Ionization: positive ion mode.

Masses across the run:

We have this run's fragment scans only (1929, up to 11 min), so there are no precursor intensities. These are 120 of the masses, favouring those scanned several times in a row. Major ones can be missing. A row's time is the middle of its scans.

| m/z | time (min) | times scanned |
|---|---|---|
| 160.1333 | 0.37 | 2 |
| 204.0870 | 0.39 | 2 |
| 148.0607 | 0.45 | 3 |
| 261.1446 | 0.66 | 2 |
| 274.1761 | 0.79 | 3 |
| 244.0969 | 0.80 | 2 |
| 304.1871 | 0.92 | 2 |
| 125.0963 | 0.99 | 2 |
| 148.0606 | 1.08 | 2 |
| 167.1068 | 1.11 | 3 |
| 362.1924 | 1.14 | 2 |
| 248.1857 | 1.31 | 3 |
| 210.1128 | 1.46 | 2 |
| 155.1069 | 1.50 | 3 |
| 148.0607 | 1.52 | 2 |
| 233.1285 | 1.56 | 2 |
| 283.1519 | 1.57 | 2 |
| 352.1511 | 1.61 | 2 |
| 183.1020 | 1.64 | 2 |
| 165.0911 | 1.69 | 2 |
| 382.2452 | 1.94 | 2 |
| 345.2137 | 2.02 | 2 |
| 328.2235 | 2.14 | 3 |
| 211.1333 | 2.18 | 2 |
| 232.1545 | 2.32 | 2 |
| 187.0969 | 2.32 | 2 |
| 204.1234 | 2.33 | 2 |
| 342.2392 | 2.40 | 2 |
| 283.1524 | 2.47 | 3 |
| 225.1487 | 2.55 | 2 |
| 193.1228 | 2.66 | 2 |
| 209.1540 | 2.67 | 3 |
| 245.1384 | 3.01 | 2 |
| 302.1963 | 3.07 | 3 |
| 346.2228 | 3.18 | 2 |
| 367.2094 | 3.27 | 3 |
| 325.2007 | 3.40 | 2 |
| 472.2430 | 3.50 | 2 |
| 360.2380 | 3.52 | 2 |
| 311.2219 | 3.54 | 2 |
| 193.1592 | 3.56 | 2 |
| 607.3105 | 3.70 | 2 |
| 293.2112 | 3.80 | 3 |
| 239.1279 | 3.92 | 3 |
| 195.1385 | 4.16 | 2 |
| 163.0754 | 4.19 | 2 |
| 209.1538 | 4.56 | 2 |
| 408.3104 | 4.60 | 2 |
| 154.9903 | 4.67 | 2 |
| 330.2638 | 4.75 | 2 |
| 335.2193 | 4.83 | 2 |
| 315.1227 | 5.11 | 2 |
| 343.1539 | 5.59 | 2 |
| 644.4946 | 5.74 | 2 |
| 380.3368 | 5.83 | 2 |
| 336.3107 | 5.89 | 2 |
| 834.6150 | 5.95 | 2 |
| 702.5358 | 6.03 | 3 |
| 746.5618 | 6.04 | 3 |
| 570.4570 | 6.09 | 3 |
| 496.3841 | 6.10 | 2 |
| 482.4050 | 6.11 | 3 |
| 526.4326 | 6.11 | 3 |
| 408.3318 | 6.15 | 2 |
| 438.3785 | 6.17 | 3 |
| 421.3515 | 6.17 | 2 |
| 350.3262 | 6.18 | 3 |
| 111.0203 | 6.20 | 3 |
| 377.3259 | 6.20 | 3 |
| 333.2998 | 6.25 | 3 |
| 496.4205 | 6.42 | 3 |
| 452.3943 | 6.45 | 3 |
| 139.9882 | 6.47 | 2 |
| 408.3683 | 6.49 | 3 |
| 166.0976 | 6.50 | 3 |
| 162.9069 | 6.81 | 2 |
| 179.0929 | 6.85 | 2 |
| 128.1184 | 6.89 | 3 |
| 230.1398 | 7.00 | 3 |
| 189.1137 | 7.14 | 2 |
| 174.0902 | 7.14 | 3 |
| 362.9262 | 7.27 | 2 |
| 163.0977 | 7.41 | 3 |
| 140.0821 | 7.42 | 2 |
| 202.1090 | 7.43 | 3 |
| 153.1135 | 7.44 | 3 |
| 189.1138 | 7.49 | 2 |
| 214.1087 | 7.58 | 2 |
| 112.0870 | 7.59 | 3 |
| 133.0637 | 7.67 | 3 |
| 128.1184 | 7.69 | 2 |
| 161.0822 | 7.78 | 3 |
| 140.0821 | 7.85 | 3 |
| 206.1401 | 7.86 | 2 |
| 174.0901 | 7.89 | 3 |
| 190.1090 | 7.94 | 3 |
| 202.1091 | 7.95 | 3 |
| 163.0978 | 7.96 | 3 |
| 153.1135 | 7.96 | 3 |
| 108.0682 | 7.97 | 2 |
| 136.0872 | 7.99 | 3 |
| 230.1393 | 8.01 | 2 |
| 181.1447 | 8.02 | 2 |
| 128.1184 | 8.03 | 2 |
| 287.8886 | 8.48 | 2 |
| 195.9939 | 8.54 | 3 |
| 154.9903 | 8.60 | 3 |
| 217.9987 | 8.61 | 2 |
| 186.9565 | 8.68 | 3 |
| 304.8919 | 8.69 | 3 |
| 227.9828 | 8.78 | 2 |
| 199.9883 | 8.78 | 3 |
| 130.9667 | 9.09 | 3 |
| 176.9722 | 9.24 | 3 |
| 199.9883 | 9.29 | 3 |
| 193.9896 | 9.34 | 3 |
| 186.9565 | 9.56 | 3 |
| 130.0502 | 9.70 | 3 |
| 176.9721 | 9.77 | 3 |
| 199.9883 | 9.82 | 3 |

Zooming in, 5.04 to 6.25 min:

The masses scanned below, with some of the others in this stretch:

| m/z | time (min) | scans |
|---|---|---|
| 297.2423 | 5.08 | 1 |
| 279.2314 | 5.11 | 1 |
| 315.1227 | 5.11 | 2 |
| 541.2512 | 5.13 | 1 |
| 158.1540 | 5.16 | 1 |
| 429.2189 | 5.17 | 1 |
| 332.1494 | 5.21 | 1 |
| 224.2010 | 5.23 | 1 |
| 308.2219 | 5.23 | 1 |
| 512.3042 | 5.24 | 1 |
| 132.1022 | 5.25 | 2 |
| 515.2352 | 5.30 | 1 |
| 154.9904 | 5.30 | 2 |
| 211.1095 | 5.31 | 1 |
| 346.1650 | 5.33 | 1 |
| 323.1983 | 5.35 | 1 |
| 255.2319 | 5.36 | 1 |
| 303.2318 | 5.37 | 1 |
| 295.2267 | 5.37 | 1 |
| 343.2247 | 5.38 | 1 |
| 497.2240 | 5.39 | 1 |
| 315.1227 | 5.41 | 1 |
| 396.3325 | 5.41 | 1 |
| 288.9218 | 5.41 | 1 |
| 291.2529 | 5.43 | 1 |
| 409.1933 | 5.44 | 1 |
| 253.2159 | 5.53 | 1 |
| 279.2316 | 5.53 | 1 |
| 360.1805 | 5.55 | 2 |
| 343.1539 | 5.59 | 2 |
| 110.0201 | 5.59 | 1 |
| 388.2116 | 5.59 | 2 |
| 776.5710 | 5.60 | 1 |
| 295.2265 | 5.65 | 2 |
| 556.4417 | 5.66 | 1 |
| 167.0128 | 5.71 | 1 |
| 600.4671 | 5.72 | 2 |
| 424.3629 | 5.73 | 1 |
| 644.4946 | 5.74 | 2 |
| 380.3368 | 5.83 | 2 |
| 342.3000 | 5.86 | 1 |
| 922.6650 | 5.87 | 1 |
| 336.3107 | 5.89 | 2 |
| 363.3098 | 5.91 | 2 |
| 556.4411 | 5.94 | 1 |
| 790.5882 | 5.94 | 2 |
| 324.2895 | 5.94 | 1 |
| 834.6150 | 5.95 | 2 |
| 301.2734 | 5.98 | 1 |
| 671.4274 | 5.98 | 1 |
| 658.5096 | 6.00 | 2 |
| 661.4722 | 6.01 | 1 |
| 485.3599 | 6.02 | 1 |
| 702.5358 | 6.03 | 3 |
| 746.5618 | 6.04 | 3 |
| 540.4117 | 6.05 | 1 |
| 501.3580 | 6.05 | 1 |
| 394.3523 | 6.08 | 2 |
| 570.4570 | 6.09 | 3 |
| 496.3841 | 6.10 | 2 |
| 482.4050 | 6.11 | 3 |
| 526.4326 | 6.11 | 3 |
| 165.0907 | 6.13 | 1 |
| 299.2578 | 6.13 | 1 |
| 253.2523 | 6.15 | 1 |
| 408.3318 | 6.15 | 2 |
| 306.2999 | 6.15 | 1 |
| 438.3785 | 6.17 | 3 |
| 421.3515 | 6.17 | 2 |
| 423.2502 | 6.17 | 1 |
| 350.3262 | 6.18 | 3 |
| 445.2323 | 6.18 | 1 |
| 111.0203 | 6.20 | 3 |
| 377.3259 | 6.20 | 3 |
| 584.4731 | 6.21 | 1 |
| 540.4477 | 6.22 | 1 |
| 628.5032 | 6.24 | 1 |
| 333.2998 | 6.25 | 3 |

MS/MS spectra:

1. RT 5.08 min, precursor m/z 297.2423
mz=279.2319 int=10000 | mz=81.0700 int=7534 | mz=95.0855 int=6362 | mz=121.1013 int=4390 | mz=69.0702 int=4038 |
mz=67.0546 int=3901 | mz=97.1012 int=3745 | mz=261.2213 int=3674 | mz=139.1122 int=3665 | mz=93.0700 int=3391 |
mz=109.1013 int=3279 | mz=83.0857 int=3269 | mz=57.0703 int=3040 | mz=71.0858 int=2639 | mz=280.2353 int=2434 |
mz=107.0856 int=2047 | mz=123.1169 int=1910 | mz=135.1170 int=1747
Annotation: The ion is C18H33O3+. Estimated probability 1.00.
Annotated peaks:
279.2319 C18H31O2+ loss of H2O
261.2213 C18H29O+ loss of 2 H2O
139.1122 C9H15O+
135.1170 C10H15+
123.1169 C9H15+
121.1013 C9H13+
109.1013 C8H13+
107.0856 C8H11+
97.1012 C7H13+
95.0855 C7H11+
93.0700 C7H9+
83.0857 C6H11+
81.0700 C6H9+
71.0858 C5H11+
69.0702 C5H9+
67.0546 C5H7+
57.0703 C4H9+

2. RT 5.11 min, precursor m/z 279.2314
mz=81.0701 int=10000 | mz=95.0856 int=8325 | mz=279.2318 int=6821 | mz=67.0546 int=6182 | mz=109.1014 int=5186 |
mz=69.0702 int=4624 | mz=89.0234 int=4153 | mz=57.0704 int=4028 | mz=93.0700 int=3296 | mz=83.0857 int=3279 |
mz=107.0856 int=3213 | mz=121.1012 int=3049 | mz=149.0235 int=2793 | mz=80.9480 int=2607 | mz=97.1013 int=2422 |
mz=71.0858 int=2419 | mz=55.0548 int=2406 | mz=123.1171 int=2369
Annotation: The ion is C18H31O2+. Estimated probability 1.00. Class: Fatty Acyls.
Annotated peaks:
279.2318 precursor
123.1171 C9H15+
121.1012 C9H13+
109.1014 C8H13+
107.0856 C8H11+
97.1013 C7H13+
95.0856 C7H11+
93.0700 C7H9+
83.0857 C6H11+
81.0701 C6H9+
71.0858 C5H11+
69.0702 C5H9+
67.0546 C5H7+
57.0704 C4H9+
55.0548 C4H7+

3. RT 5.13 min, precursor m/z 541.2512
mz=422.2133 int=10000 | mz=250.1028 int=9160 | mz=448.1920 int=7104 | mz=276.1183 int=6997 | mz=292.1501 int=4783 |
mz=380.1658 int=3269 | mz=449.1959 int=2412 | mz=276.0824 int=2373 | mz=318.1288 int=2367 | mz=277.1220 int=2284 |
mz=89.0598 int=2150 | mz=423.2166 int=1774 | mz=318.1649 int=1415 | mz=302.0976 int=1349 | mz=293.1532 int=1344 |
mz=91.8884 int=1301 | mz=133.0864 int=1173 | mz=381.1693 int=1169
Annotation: Likely atorvastatin lactone, CC(C)c1c(C(=O)Nc2ccccc2)c(-c2ccccc2)c(-c2ccc(F)cc2)n1CCC1CC(O)CC(=O)O1 (C33H33FN2O4, [M+H]+). Estimated probability 0.74. Class: Pyrroles.
Annotated peaks:
318.1649 C22H21FN+
292.1501 C20H19FN+
276.1183 C19H15FN+
250.1028 C17H13FN+
Possible structures for C33H33FN2O4 [M+H]+ (probability):
74% atorvastatin lactone, CC(C)c1c(C(=O)Nc2ccccc2)c(-c2ccccc2)c(-c2ccc(F)cc2)n1CCC1CC(O)CC(=O)O1
9% CC(C)c1c(C(=O)Nc2ccccc2)c(-c2ccccc2)c(-c2ccc(F)cc2)n1CCC(O)CC=CC(=O)O
17% not listed

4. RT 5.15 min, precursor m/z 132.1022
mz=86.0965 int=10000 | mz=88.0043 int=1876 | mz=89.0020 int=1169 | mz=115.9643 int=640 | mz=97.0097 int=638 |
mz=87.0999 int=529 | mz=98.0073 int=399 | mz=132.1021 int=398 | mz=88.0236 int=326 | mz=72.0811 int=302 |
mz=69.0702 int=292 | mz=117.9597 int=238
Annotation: C6H14NO2+; most likely C6H13NO2 as [M+H]+. No structure assigned. Estimated probability 0.99.
Annotated peaks:
132.1021 precursor
86.0965 C5H12N+ loss of CH2O2
Possible structures for C6H13NO2 [M+H]+ (probability):
13% Leucine, CC(C)CC(N)C(=O)O
6% Isoleucine, CCC(C)C(N)C(=O)O
4% Norleucine, CCCCC(N)C(=O)O
77% not listed

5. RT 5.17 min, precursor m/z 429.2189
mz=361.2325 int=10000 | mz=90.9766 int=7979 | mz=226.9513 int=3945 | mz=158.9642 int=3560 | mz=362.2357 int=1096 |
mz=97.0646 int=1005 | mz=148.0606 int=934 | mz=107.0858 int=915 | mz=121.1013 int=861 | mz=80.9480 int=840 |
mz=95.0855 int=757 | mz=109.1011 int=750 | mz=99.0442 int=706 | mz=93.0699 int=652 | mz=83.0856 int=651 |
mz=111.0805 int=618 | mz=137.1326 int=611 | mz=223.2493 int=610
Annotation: By mass alone: 137.1326 C10H17+, 121.1013 C9H13+, 109.1011 C8H13+, 107.0858 C8H11+, 99.0442 C5H7O2+, 95.0855 C7H11+, 93.0699 C7H9+, 83.0856 C6H11+. Formula: undetermined. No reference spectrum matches.

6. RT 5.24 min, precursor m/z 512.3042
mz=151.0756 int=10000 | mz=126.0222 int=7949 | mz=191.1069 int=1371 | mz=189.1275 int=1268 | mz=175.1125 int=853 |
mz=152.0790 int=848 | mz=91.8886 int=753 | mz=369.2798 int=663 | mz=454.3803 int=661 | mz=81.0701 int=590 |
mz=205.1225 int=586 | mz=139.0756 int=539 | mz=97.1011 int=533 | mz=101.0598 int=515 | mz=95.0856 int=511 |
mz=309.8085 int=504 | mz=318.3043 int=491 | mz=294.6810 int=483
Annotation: C27H46NO6S+; most likely C27H45NO6S as [M+H]+. No structure assigned. Estimated probability 0.81.
Annotated peaks:
369.2798 C25H37O2+
205.1225 C13H17O2+
191.1069 C12H15O2+
189.1275 C13H17O+
175.1125 C12H15O+
151.0756 C9H11O2+
139.0756 C8H11O2+
126.0222 C2H8NO3S+
101.0598 C5H9O2+
97.1011 C7H13+
95.0856 C7H11+
81.0701 C6H9+
Possible structures for C27H45NO6S [M+H]+ (probability):
17% Cc1c(O)cc2c(c1C)OC(C)(CCCC(C)CCCC(C)CCC(=O)NCCS(=O)(=O)O)CC2 (in silico)
83% not listed

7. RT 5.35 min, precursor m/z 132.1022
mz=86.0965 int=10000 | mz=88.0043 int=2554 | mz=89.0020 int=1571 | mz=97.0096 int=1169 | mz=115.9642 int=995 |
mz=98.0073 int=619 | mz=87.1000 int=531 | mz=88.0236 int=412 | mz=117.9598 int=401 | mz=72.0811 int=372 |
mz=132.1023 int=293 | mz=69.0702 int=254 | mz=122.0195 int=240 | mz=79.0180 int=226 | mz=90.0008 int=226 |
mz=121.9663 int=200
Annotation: C6H14NO2+; most likely C6H13NO2 as [M+H]+. No structure assigned. Estimated probability 0.98.
Annotated peaks:
132.1023 precursor
86.0965 C5H12N+ loss of CH2O2
Possible structures for C6H13NO2 [M+H]+ (probability):
13% Leucine, CC(C)CC(N)C(=O)O
6% Isoleucine, CCC(C)C(N)C(=O)O
4% Norleucine, CCCCC(N)C(=O)O
77% not listed

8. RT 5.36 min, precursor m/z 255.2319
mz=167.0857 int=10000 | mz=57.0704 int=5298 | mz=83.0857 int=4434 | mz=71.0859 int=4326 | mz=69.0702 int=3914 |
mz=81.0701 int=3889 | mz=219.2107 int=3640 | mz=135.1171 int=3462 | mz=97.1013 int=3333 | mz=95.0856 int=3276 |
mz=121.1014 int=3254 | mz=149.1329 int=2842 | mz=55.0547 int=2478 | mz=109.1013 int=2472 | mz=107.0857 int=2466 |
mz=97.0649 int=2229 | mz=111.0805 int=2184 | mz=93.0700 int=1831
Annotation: The ion is C16H31O2+. Estimated probability 1.00.
Annotated peaks:
219.2107 C16H27+ loss of 2 H2O
135.1171 C10H15+
121.1014 C9H13+
111.0805 C7H11O+
109.1013 C8H13+
107.0857 C8H11+
97.1013 C7H13+
97.0649 C6H9O+
95.0856 C7H11+
93.0700 C7H9+
83.0857 C6H11+
81.0701 C6H9+
71.0859 C5H11+
69.0702 C5H9+
57.0704 C4H9+
55.0547 C4H7+

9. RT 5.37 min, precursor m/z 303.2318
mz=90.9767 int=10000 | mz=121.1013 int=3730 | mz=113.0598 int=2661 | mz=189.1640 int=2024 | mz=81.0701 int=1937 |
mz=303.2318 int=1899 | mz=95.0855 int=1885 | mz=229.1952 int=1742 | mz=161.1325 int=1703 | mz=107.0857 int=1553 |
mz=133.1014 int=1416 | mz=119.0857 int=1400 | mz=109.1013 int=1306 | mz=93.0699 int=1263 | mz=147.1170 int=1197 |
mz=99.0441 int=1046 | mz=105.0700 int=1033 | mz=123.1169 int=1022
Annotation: The ion is C20H31O2+. Estimated probability 1.00.
Annotated peaks:
303.2318 precursor
229.1952 C17H25+ loss of C3H6O2
189.1640 C14H21+
161.1325 C12H17+
147.1170 C11H15+
133.1014 C10H13+
123.1169 C9H15+
121.1013 C9H13+
119.0857 C9H11+
113.0598 C6H9O2+
109.1013 C8H13+
107.0857 C8H11+
105.0700 C8H9+
99.0441 C5H7O2+
95.0855 C7H11+
93.0699 C7H9+
81.0701 C6H9+

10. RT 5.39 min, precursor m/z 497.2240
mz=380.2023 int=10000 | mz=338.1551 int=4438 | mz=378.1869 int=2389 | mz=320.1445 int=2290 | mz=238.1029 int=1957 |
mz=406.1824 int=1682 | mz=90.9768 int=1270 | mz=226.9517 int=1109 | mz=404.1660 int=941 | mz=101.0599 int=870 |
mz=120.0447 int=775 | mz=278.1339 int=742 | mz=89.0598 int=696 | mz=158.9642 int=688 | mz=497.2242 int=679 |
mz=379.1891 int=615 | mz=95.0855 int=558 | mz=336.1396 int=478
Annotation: C31H30FN2O3+; most likely C31H29FN2O3 as [M+H]+. No structure assigned. Estimated probability 0.75.
Annotated peaks:
497.2242 precursor
278.1339 C19H17FN+
238.1029 C16H13FN+
101.0599 C5H9O2+
95.0855 C7H11+

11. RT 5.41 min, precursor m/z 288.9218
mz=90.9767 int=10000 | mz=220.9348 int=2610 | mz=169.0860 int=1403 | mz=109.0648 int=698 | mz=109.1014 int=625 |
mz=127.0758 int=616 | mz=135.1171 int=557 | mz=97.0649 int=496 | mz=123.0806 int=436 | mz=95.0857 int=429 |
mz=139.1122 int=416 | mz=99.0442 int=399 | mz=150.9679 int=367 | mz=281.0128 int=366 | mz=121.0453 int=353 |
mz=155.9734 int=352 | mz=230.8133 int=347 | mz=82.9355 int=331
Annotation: Formula: undetermined. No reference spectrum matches.

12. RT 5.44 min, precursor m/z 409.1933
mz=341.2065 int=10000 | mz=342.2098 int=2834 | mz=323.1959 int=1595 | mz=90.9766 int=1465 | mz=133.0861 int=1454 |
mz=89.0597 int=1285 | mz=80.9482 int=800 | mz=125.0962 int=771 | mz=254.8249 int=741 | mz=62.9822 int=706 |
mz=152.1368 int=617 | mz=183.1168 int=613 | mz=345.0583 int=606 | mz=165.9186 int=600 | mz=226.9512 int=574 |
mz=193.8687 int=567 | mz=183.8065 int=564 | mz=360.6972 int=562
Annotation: By mass alone: 133.0861 C6H13O3+, 89.0597 C4H9O2+. Formula: undetermined. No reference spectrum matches.

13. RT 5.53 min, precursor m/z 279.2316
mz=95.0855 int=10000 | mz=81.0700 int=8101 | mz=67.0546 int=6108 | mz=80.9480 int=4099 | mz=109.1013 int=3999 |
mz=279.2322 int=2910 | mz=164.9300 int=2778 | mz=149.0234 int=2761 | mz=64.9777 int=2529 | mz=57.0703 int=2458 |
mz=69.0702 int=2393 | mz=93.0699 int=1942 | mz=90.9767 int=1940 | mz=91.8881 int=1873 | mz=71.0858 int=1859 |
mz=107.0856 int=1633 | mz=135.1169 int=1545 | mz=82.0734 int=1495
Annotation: The ion is C18H31O2+. Estimated probability 1.00.
Annotated peaks:
279.2322 precursor
135.1169 C10H15+
109.1013 C8H13+
107.0856 C8H11+
95.0855 C7H11+
93.0699 C7H9+
81.0700 C6H9+
71.0858 C5H11+
69.0702 C5H9+
67.0546 C5H7+
57.0703 C4H9+

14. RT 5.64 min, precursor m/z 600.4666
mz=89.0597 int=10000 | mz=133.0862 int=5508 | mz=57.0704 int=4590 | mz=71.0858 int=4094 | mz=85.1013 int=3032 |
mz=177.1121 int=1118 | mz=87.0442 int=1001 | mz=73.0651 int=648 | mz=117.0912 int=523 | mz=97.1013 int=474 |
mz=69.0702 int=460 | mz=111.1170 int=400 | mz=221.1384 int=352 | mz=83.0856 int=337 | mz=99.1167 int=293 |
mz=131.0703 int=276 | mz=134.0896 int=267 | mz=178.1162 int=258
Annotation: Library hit: Polidocanol; C30H62O10; [M+NH4]+; CCCCCCCCCCCCOCCOCCOCCOCCOCCOCCOCCOCCOCCO. Chain, branch and double-bond positions are not determined.
Annotated peaks:
221.1384 C10H21O5+
177.1121 C8H17O4+
133.0862 C6H13O3+
131.0703 C6H11O3+
117.0912 C6H13O2+
111.1170 C8H15+
99.1167 C7H15+
97.1013 C7H13+
89.0597 C4H9O2+
87.0442 C4H7O2+
85.1013 C6H13+
83.0856 C6H11+
73.0651 C4H9O+
71.0858 C5H11+
69.0702 C5H9+
57.0704 C4H9+

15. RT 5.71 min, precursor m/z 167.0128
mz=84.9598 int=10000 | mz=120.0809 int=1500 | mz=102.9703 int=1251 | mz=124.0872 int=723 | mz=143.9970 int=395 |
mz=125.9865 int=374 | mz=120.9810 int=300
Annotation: Probably not a sample metabolite as such: calcium adduct ion, CaC5H7N2O2+. Estimated probability 0.86.

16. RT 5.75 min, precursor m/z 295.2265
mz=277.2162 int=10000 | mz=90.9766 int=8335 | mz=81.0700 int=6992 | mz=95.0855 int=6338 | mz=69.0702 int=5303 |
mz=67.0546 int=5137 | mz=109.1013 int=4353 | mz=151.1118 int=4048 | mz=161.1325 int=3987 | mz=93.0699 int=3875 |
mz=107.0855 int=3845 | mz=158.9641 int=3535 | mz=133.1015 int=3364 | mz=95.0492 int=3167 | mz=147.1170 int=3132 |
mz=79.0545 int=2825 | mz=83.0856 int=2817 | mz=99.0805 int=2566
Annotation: C18H31O3+; most likely C18H30O3 as [M+H]+. No structure assigned. Estimated probability 0.82.
Annotated peaks:
277.2162 C18H29O2+ loss of H2O
161.1325 C12H17+
151.1118 C10H15O+
147.1170 C11H15+
133.1015 C10H13+
109.1013 C8H13+
107.0855 C8H11+
99.0805 C6H11O+
95.0855 C7H11+
95.0492 C6H7O+
93.0699 C7H9+
83.0856 C6H11+
81.0700 C6H9+
79.0545 C6H7+
69.0702 C5H9+
67.0546 C5H7+

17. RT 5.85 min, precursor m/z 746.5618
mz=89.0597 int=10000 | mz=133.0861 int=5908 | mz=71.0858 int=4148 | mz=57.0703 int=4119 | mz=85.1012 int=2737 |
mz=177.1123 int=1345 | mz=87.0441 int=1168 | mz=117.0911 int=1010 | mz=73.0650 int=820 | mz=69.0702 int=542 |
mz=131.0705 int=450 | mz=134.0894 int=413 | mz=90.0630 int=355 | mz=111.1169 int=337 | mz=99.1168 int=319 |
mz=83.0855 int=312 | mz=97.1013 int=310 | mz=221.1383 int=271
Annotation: C37H80NO13+; most likely C37H76O13 as [M+NH4]+. No structure assigned. Estimated probability 0.98. Class: Organooxygen compounds.
Annotated peaks:
177.1123 C8H17O4+
133.0861 C6H13O3+
131.0705 C6H11O3+
117.0911 C6H13O2+
89.0597 C4H9O2+
87.0441 C4H7O2+
85.1012 C6H13+
73.0650 C4H9O+
71.0858 C5H11+
69.0702 C5H9+
57.0703 C4H9+

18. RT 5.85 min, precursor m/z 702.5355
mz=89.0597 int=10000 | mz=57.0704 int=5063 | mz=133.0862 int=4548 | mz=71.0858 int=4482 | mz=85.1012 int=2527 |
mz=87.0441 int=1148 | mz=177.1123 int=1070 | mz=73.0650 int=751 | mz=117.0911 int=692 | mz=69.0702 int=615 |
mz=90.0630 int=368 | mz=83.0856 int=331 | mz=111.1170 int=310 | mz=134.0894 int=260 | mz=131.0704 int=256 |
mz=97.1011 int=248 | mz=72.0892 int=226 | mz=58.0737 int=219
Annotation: C35H76NO12+; most likely C35H72O12 as [M+NH4]+. No structure assigned. Estimated probability 0.96.
Annotated peaks:
177.1123 C8H17O4+
133.0862 C6H13O3+
117.0911 C6H13O2+
89.0597 C4H9O2+
87.0441 C4H7O2+
85.1012 C6H13+
73.0650 C4H9O+
71.0858 C5H11+
69.0702 C5H9+
57.0704 C4H9+

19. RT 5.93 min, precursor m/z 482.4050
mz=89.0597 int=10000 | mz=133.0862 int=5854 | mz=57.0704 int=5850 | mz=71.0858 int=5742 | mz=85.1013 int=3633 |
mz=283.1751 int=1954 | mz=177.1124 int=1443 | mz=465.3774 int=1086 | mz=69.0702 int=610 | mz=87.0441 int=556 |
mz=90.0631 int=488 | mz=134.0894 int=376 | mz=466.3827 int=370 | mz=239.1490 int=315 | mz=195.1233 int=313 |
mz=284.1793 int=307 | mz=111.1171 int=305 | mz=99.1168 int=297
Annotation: C25H56NO7+; most likely C25H52O7 as [M+NH4]+. No structure assigned. Estimated probability 1.00.
Annotated peaks:
465.3774 C25H53O7+ loss of NH3
283.1751 C12H27O7+
87.0441 C4H7O2+
85.1013 C6H13+
71.0858 C5H11+
69.0702 C5H9+
57.0704 C4H9+

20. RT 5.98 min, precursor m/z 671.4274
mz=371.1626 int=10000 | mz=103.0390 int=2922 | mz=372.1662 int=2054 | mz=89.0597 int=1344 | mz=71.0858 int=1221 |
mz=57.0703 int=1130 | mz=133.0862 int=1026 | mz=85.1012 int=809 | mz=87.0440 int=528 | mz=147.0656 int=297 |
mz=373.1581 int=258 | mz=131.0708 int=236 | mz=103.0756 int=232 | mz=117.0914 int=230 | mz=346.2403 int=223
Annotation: By mass alone: 133.0862 C6H13O3+, 103.0390 C4H7O3+, 89.0597 C4H9O2+, 87.0440 C4H7O2+, 85.1012 C6H13+, 71.0858 C5H11+, 57.0703 C4H9+. Formula candidates: C38H59N2O8+, score 0.11. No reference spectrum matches.

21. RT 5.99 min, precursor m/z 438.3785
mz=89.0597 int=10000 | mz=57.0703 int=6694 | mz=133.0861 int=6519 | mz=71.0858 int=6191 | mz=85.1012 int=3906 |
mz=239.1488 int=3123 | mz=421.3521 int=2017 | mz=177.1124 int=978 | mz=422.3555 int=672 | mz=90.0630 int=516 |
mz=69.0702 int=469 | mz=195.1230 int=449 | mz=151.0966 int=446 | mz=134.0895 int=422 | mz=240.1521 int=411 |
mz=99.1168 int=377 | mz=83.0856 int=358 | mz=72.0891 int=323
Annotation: C23H52NO6+; most likely C23H48O6 as [M+NH4]+. No structure assigned. Estimated probability 0.98.
Annotated peaks:
421.3521 C23H49O6+ loss of NH3
239.1488 C10H23O6+
195.1230 C8H19O5+
151.0966 C6H15O4+
85.1012 C6H13+
71.0858 C5H11+
69.0702 C5H9+
57.0703 C4H9+

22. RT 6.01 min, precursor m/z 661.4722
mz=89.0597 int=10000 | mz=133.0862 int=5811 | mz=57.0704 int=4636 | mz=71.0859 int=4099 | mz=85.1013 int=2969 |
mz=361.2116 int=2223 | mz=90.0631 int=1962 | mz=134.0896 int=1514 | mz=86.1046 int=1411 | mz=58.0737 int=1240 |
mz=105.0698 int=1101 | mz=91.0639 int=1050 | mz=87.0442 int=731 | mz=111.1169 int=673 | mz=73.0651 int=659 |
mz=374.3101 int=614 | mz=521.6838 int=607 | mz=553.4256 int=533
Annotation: By mass alone: 133.0862 C6H13O3+, 111.1169 C8H15+, 105.0698 C8H9+, 89.0597 C4H9O2+, 87.0442 C4H7O2+, 85.1013 C6H13+, 73.0651 C4H9O+, 71.0859 C5H11+, 57.0704 C4H9+. Commonly read as 133.0862 (polyethylene glycol unit), 89.0597 (polyethylene glycol unit), though other structures fit. Formula: undetermined. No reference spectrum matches.

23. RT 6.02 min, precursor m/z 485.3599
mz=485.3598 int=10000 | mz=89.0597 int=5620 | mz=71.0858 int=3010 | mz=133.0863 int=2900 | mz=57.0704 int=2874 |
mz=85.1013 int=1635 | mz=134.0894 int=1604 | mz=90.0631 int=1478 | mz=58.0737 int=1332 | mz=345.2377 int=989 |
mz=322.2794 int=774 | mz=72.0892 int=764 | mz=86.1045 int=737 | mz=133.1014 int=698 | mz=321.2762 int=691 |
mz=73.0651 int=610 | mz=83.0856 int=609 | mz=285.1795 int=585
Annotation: C29H50NaO4+; most likely C29H50O4 as [M+Na]+. No structure assigned. This ion alone may not settle the call. Estimated probability 0.89.
Annotated peaks:
485.3598 precursor
321.2762 C19H38NaO2+
133.1014 C10H13+
85.1013 C6H13+
83.0856 C6H11+
73.0651 C4H9O+
71.0858 C5H11+
57.0704 C4H9+

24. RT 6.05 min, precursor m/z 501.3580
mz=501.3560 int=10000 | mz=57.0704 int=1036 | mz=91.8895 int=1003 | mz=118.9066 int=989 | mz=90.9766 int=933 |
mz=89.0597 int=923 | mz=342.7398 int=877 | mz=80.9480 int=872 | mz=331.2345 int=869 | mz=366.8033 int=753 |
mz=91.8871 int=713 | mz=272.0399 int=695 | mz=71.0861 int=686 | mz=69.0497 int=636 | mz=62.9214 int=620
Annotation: Ion formula probably C31H49O5+. A better scan would help confirm this.

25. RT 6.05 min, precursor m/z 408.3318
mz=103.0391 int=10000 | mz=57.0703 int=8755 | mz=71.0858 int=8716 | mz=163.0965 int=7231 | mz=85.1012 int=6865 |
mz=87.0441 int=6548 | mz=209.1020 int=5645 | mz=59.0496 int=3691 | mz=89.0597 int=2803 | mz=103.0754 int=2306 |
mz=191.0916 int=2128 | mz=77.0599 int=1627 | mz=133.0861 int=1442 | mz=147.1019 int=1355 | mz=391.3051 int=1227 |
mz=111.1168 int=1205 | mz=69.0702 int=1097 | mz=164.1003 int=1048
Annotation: C21H46NO6+; most likely C21H42O6 as [M+NH4]+. No structure assigned. Estimated probability 0.98.
Annotated peaks:
391.3051 C21H43O6+ loss of NH3
209.1020 C8H17O6+
191.0916 C8H15O5+
163.0965 C7H15O4+
147.1019 C7H15O3+
111.1168 C8H15+
103.0754 C5H11O2+
103.0391 C4H7O3+
87.0441 C4H7O2+
85.1012 C6H13+
77.0599 C3H9O2+
71.0858 C5H11+
69.0702 C5H9+
59.0496 C3H7O+
57.0703 C4H9+

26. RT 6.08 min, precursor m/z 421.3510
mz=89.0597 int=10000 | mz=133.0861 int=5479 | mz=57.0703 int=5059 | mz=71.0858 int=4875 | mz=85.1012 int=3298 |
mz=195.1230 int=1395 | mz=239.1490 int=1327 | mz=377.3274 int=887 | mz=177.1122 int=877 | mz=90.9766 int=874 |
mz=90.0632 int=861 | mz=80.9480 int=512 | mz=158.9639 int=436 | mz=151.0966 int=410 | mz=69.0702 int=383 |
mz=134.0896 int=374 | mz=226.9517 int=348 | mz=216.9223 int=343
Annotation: Appears at about the same time as scan 21, and the two masses fit one molecule, C23H48O6, as [M+NH4]+ there and [M+H]+ here. The ion is then C23H49O6+.
Annotated peaks:
377.3274 C21H45O5+ loss of C2H4O
239.1490 C10H23O6+
195.1230 C8H19O5+
151.0966 C6H15O4+
85.1012 C6H13+
71.0858 C5H11+
57.0703 C4H9+
Possible structures for C23H48O6 [M+H]+ (probability):
48% 2-[2-[2-[2-(2-tridecoxyethoxy)ethoxy]ethoxy]ethoxy]ethanol, CCCCCCCCCCCCCOCCOCCOCCOCCOCCO
52% not listed

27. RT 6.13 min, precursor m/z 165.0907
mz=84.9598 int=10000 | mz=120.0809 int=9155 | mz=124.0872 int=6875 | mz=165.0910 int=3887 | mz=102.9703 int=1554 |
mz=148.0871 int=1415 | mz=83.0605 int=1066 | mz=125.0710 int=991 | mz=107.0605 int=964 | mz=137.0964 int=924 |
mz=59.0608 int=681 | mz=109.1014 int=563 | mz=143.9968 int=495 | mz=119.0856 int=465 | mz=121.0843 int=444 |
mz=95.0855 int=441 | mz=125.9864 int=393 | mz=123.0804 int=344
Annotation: By mass alone: 148.0871 C8H10N3+, 137.0964 C9H13O+, 120.0809 C8H10N+, 109.1014 C8H13+, 107.0605 C6H7N2+, 59.0608 C2H7N2+. Commonly read as 120.0809 (phenylalanine immonium), though other structures fit. Formula: undetermined. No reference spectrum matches.

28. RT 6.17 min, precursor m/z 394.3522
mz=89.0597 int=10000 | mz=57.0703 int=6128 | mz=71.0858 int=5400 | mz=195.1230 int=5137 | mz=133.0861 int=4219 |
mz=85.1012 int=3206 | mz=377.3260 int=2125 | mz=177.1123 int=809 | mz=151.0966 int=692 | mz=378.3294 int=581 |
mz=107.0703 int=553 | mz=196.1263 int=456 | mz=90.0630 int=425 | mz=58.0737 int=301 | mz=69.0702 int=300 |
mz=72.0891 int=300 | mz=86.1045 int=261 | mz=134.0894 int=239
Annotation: C21H48NO5+; most likely C21H44O5 as [M+NH4]+. No structure assigned. Estimated probability 0.99.
Annotated peaks:
377.3260 C21H45O5+ loss of NH3
195.1230 C8H19O5+
151.0966 C6H15O4+
107.0703 C4H11O3+
85.1012 C6H13+
71.0858 C5H11+
57.0703 C4H9+

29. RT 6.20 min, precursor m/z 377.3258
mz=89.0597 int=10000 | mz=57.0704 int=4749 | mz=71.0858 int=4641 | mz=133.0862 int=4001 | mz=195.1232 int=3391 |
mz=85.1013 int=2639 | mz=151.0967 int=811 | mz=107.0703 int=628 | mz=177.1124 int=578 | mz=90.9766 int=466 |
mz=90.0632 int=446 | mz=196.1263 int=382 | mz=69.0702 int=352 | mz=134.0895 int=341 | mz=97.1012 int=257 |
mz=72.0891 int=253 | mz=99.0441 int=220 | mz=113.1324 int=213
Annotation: The ion is C21H45O5+. Estimated probability 1.00.
Annotated peaks:
195.1232 C8H19O5+
151.0967 C6H15O4+
107.0703 C4H11O3+
85.1013 C6H13+
71.0858 C5H11+
57.0704 C4H9+

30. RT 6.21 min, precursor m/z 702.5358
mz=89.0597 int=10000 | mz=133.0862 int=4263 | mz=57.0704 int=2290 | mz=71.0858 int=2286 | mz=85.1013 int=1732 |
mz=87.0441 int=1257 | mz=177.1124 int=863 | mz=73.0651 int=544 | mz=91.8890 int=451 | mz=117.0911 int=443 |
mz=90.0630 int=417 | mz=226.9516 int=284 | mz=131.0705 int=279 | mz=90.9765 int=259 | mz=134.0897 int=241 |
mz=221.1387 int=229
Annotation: C35H76NO12+; most likely C35H72O12 as [M+NH4]+. No structure assigned. Estimated probability 0.95.
Annotated peaks:
177.1124 C8H17O4+
133.0862 C6H13O3+
117.0911 C6H13O2+
89.0597 C4H9O2+
87.0441 C4H7O2+
85.1013 C6H13+
73.0651 C4H9O+
71.0858 C5H11+
57.0704 C4H9+

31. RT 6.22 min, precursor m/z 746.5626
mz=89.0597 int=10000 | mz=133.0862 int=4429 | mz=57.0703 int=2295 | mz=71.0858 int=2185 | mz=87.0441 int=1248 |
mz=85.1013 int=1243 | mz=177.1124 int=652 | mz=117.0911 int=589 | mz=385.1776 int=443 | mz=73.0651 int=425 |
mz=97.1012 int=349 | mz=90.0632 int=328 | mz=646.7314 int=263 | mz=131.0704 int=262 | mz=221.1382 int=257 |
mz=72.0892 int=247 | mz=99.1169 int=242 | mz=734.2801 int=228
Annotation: C37H80NO13+; most likely C37H76O13 as [M+NH4]+. No structure assigned. Estimated probability 0.97.
Annotated peaks:
177.1124 C8H17O4+
133.0862 C6H13O3+
117.0911 C6H13O2+
89.0597 C4H9O2+
87.0441 C4H7O2+
85.1013 C6H13+
73.0651 C4H9O+
71.0858 C5H11+
57.0703 C4H9+

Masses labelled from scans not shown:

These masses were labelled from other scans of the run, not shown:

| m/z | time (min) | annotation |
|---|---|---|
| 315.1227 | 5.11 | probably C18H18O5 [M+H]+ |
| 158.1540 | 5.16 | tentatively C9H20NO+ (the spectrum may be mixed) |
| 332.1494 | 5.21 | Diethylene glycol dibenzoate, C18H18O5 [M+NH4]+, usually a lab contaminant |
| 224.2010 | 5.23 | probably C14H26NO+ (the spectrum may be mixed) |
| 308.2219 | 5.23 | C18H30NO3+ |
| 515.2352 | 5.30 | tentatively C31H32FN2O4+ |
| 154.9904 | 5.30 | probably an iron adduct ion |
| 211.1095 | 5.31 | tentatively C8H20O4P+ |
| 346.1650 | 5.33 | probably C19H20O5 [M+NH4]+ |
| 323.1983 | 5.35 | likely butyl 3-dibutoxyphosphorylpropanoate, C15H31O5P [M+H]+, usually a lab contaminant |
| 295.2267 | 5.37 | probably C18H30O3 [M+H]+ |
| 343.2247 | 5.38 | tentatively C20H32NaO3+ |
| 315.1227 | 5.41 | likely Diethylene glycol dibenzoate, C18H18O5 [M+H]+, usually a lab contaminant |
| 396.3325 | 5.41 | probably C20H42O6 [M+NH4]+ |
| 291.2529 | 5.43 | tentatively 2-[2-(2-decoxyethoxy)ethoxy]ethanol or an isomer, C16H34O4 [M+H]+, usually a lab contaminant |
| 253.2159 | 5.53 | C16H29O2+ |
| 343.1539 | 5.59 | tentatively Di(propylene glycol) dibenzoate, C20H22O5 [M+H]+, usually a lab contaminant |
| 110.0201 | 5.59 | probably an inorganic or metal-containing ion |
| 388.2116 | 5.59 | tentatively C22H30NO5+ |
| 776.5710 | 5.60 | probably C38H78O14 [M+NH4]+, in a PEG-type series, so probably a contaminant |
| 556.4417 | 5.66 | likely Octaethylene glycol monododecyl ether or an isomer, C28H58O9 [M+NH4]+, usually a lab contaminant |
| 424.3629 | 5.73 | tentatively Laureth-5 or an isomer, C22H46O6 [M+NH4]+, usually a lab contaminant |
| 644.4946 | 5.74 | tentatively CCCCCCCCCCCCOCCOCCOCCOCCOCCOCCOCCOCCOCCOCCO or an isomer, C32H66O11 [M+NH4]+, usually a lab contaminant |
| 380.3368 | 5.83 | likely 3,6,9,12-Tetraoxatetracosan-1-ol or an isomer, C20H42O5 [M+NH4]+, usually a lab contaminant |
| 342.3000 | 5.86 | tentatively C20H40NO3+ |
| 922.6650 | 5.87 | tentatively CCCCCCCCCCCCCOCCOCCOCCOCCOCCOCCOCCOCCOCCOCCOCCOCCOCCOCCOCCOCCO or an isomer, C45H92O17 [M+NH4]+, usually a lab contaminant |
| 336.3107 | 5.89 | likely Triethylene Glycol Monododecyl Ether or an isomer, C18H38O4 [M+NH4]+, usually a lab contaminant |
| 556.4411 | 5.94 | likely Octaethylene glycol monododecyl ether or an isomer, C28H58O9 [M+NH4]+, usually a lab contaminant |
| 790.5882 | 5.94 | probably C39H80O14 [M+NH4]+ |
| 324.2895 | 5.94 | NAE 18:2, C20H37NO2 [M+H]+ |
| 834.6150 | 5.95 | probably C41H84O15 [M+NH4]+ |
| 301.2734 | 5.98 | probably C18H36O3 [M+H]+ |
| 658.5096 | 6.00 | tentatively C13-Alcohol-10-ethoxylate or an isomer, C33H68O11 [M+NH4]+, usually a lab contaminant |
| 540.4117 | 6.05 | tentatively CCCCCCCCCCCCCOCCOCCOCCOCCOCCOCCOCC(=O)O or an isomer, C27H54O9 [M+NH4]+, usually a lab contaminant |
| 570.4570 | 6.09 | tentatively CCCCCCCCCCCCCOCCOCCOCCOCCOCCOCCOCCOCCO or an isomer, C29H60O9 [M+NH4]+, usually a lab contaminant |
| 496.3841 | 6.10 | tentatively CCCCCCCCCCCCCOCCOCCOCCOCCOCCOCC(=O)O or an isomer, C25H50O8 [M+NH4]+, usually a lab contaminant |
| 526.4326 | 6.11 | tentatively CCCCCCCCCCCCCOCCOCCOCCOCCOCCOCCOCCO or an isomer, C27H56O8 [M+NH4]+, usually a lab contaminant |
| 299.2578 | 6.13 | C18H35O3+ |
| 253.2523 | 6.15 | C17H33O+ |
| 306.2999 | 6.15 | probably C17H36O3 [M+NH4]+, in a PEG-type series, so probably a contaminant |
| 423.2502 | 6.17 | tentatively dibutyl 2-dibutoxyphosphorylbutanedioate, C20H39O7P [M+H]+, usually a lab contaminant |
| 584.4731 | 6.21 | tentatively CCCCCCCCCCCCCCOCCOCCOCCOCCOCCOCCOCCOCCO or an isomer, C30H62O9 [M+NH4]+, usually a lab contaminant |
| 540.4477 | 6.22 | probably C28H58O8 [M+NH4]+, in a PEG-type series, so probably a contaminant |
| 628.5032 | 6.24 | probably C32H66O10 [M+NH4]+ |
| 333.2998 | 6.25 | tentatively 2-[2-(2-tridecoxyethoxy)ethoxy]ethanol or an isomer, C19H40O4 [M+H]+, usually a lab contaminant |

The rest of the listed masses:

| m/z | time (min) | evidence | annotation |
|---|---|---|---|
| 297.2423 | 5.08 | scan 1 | C18H33O3+ |
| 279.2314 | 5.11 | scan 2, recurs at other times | C18H31O2+ (perhaps background, or a peak's tail) |
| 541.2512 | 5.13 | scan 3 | likely atorvastatin lactone, C33H33FN2O4 [M+H]+ |
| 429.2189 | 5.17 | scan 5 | not assigned |
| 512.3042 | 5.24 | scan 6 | probably C27H45NO6S [M+H]+ |
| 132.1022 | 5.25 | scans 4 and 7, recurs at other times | probably C6H13NO2 [M+H]+ (perhaps background, or a peak's tail) |
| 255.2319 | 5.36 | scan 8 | C16H31O2+ |
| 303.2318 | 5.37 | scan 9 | C20H31O2+ |
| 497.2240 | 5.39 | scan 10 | probably C31H29FN2O3 [M+H]+ |
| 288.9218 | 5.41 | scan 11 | not assigned |
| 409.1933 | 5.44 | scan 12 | not assigned |
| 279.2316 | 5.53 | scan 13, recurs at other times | C18H31O2+ (perhaps background, or a peak's tail) |
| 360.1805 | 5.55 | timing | probably [M+NH4]+ of the molecule that gives 343.1539 (tentatively Di(propylene glycol) dibenzoate), usually a lab contaminant |
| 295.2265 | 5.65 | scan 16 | probably C18H30O3 [M+H]+ |
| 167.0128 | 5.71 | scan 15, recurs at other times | probably a calcium adduct ion (perhaps background, or a peak's tail) |
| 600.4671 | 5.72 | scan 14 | putatively Polidocanol or an isomer, C30H62O10 [M+NH4]+, usually a lab contaminant |
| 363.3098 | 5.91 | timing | probably [M+H]+ of the molecule that gives 380.3368 (likely 3,6,9,12-Tetraoxatetracosan-1-ol or an isomer), usually a lab contaminant |
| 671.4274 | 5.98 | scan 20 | not assigned |
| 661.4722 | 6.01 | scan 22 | not assigned |
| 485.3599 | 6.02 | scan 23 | probably C29H50O4 [M+Na]+ |
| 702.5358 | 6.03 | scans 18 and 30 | probably C35H72O12 [M+NH4]+ |
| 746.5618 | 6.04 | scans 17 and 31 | probably C37H76O13 [M+NH4]+ |
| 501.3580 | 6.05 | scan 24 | tentatively C31H49O5+ |
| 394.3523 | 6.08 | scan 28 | probably C21H44O5 [M+NH4]+, in a PEG-type series, so probably a contaminant |
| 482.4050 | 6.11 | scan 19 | probably C25H52O7 [M+NH4]+, in a PEG-type series, so probably a contaminant |
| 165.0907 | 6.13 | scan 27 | not assigned |
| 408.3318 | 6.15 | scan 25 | probably C21H42O6 [M+NH4]+ |
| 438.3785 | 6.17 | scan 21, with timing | probably [M+NH4]+ of the molecule that gives 421.3515 (C23H48O6) |
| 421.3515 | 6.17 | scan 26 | probably C23H48O6 [M+H]+ |
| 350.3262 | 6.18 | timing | probably [M+NH4]+ of the molecule that gives 333.2998 (tentatively 2-[2-(2-tridecoxyethoxy)ethoxy]ethanol or an isomer), usually a lab contaminant |
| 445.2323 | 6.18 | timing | probably [M+Na]+ of the molecule that gives 423.2502 (tentatively dibutyl 2-dibutoxyphosphorylbutanedioate), usually a lab contaminant |
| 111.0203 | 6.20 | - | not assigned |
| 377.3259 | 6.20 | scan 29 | C21H45O5+ |

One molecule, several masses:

- At 5.59 min, 2 masses probably come from one molecule, tentatively Di(propylene glycol) dibenzoate (C20H22O5), usually a lab contaminant: 343.1539 [M+H]+ and 360.1805 [M+NH4]+.
- At 5.83 min, 2 masses probably come from one molecule, likely 3,6,9,12-Tetraoxatetracosan-1-ol or an isomer (C20H42O5), usually a lab contaminant: 380.3368 [M+NH4]+ and 363.3098 [M+H]+.
- At 6.17 min, 2 masses probably come from one molecule, C23H48O6: 421.3515 [M+H]+ and 438.3785 [M+NH4]+.
- At 6.17 min, 2 masses probably come from one molecule, tentatively dibutyl 2-dibutoxyphosphorylbutanedioate (C20H39O7P), usually a lab contaminant: 423.2502 [M+H]+ and 445.2323 [M+Na]+.
- At 6.25 min, 2 masses probably come from one molecule, tentatively 2-[2-(2-tridecoxyethoxy)ethoxy]ethanol or an isomer (C19H40O4), usually a lab contaminant: 333.2998 [M+H]+ and 350.3262 [M+NH4]+.